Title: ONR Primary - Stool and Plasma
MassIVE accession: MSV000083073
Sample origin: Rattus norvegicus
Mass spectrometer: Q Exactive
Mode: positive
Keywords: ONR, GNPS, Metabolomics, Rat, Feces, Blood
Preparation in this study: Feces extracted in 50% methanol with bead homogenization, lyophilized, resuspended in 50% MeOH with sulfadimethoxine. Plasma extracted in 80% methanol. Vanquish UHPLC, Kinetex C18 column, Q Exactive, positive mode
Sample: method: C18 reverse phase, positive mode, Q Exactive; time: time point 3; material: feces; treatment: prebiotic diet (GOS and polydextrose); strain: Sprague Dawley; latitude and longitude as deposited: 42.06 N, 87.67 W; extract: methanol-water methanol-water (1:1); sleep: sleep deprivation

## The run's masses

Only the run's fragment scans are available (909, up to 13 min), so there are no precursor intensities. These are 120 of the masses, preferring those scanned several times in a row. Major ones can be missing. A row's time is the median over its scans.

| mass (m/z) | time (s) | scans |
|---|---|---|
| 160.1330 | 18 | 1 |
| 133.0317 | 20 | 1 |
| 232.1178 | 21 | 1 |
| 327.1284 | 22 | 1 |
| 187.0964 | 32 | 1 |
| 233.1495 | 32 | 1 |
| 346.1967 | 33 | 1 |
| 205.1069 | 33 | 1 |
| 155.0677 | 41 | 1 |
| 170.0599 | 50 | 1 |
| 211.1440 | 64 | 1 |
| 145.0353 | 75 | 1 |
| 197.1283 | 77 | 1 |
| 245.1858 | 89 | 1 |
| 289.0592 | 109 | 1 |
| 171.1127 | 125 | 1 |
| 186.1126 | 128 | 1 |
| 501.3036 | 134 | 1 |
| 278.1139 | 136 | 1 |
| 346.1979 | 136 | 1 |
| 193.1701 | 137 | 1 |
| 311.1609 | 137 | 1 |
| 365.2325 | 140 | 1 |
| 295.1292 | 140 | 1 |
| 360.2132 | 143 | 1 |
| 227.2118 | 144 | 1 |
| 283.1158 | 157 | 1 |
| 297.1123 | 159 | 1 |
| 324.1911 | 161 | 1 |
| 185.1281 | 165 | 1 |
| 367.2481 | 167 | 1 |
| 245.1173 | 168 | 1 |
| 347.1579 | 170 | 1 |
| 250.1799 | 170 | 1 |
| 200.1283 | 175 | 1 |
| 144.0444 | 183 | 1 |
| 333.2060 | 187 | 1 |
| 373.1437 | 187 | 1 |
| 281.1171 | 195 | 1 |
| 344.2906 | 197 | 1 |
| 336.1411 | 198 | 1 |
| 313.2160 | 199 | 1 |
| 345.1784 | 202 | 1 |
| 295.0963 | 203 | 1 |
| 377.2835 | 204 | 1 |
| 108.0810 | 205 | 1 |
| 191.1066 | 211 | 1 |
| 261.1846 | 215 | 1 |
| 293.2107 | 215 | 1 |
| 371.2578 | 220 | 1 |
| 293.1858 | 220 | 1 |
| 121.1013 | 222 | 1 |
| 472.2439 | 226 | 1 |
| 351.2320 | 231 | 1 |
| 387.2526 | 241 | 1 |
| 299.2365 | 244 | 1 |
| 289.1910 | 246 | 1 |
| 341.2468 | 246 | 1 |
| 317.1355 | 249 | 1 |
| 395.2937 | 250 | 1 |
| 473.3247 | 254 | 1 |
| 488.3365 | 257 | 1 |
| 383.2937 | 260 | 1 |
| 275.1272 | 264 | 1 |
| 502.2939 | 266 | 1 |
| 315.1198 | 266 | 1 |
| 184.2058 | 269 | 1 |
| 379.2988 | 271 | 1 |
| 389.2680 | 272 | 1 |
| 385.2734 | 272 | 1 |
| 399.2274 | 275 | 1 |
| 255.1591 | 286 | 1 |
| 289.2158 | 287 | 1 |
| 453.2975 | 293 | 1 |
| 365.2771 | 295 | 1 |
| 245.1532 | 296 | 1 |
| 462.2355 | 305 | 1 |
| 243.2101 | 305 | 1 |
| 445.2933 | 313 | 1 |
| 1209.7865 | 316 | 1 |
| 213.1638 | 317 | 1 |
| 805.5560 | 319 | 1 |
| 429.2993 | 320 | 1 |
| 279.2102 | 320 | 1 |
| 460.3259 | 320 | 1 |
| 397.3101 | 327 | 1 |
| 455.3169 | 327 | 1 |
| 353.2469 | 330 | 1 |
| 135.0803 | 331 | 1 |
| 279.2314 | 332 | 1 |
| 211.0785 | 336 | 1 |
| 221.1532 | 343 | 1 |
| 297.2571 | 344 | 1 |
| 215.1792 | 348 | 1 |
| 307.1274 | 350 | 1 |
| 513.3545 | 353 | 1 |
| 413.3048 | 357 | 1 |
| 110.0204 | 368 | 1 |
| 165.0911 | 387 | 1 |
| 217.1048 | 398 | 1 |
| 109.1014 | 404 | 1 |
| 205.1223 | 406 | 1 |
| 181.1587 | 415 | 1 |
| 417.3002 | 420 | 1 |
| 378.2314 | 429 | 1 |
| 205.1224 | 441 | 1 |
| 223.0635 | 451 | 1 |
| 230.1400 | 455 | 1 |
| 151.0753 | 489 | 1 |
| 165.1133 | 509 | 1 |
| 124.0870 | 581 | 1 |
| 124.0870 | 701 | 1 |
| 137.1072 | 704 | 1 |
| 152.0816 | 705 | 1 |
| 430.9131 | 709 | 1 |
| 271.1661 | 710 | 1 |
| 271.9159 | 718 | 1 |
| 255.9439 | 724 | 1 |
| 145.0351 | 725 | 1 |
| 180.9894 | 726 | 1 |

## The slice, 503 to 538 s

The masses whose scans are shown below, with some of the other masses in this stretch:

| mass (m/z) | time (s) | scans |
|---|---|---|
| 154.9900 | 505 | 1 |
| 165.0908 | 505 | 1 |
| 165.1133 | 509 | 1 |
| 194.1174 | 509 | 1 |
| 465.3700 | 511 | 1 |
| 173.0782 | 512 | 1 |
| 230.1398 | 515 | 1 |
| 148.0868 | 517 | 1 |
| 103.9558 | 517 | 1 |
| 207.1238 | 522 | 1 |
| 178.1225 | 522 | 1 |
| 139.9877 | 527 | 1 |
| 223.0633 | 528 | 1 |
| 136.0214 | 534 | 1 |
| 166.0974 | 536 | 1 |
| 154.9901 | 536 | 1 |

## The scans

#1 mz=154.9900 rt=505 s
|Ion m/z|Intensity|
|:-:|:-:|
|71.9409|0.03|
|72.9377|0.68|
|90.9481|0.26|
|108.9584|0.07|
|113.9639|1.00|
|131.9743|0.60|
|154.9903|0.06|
Reads as inorganic or metal-containing ion. (p = 0.80)

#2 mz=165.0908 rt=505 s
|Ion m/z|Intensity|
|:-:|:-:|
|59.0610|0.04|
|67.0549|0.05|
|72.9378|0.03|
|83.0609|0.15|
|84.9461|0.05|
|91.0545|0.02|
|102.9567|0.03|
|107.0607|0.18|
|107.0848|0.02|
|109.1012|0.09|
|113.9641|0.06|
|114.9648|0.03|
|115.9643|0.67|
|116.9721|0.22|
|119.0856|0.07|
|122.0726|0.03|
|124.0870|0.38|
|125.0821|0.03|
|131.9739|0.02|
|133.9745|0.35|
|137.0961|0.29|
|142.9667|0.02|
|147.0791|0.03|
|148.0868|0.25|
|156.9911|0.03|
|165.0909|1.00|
Ion formula probably C10H13O2+.

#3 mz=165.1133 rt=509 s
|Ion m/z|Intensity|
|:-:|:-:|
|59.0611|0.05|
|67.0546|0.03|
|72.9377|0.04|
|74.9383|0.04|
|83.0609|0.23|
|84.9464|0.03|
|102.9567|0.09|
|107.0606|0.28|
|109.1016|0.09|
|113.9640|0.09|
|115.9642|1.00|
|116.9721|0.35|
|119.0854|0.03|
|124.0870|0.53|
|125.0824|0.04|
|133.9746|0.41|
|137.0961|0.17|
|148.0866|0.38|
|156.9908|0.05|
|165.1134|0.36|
Ion formula probably C8H13N4+.

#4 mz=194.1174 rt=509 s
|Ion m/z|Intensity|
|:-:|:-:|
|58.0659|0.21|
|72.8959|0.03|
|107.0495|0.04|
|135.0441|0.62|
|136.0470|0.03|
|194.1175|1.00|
[M]+ of C11H16NO2; best candidate, uncertain: (4-carboxyphenyl)methyl-trimethylazanium, C[N+](C)(C)Cc1ccc(C(=O)O)cc1. (p = 0.58).
Assigned peaks: 194.1175 C11H16NO2+ (precursor); 135.0441 C8H7O2+ loss of C3H9N; 107.0495 C7H7O+ loss of C4H9NO; 58.0659 C3H8N+
Candidates for C11H16NO2 [M]+, with the chance of each: (4-carboxyphenyl)methyl-trimethylazanium, C[N+](C)(C)Cc1ccc(C(=O)O)cc1 0.58; (3-carboxyphenyl)methyl-trimethylazanium, C[N+](C)(C)Cc1cccc(C(=O)O)c1 0.06; none of these 0.36

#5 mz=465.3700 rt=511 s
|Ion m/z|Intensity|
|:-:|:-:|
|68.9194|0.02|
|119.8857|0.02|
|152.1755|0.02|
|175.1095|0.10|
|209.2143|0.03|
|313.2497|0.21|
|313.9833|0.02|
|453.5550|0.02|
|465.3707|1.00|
C30H50NaO2+; most likely C30H50O2 as [M+Na]+. No structure assigned. (p = 0.70).
Assigned peaks: 465.3707 C30H50NaO2+ (precursor); 313.2497 C20H34NaO+; 175.1095 C10H16NaO+

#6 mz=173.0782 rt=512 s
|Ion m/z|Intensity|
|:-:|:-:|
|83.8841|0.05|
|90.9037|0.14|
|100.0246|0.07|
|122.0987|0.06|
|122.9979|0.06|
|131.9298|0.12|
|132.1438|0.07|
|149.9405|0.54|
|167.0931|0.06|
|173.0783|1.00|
Reads as inorganic or metal-containing ion. (p = 0.80)

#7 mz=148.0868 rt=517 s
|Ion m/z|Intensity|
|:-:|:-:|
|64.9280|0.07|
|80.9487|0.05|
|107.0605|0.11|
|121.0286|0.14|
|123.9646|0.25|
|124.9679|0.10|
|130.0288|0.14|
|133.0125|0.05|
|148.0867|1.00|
Ion formula probably C8H10N3+. May be an in-source fragment.

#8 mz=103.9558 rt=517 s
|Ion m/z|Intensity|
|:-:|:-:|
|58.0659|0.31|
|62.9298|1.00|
Reads as inorganic or metal-containing ion. This scan alone may not settle the call. (p = 0.76)

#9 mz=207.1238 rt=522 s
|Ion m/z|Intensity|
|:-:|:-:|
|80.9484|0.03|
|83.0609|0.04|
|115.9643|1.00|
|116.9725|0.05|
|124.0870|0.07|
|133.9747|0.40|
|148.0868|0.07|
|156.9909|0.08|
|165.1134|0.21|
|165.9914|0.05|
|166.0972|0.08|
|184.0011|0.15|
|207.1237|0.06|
Composition C10H15N4O+; not identified further. This scan alone may not settle the call. Some main peaks are unassigned, so the spectrum may be mixed.

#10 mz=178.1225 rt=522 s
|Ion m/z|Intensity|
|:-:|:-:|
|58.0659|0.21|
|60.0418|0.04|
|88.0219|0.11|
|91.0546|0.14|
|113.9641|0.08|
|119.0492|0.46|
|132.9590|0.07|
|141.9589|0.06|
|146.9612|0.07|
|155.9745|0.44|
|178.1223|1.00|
Composition C11H16NO+; not identified further.

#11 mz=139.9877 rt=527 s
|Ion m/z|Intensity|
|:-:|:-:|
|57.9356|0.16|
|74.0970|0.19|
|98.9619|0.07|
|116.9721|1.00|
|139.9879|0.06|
Reads as inorganic or metal-containing ion. (p = 0.80)

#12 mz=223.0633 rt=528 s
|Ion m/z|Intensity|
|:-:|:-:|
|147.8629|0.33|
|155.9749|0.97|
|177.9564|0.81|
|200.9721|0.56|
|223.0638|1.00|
Reads as inorganic or metal-containing ion. This scan alone may not settle the call. (p = 0.78)

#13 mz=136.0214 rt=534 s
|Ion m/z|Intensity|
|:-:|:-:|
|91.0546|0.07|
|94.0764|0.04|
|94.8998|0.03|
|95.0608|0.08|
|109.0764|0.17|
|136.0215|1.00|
No confident match or formula.

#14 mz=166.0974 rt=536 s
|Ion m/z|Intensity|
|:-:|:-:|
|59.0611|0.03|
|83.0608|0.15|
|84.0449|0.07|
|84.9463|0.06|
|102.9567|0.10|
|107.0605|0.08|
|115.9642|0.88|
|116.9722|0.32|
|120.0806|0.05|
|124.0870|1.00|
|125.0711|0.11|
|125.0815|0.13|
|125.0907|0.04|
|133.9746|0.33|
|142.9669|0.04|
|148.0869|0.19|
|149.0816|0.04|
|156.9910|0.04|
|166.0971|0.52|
Composition C8H12N3O+; not identified further. This scan alone may not settle the call.

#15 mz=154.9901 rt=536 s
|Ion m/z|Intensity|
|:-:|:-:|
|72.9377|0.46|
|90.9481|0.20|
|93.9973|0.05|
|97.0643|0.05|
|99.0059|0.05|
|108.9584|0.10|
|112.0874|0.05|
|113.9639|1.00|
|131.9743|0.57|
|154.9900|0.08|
Reads as inorganic or metal-containing ion. (p = 0.80)

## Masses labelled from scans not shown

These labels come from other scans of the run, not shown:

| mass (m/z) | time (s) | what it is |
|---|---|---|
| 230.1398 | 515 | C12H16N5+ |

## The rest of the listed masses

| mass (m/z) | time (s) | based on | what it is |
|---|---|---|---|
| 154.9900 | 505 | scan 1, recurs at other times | probably an inorganic or metal-containing ion (perhaps background, or a peak's tail) |
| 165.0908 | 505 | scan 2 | tentatively C10H13O2+ |
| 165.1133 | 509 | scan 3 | tentatively C8H13N4+ |
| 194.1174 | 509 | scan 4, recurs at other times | tentatively (4-carboxyphenyl)methyl-trimethylazanium, C11H16NO2 [M]+, usually a lab contaminant (perhaps background, or a peak's tail) |
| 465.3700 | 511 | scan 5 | probably C30H50O2 [M+Na]+ |
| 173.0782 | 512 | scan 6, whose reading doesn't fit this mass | unknown |
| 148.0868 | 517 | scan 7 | tentatively C8H10N3+ |
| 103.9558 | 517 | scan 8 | probably an inorganic or metal-containing ion |
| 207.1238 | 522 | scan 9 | probably C10H15N4O+ (the spectrum may be mixed) |
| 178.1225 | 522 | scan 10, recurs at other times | probably C11H16NO+ (perhaps background, or a peak's tail) |
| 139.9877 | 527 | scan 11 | probably an inorganic or metal-containing ion |
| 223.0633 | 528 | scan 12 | probably an inorganic or metal-containing ion |
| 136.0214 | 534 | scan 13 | unknown |
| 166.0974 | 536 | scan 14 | probably C8H12N3O+ |
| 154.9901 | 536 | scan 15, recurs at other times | probably an inorganic or metal-containing ion (perhaps background, or a peak's tail) |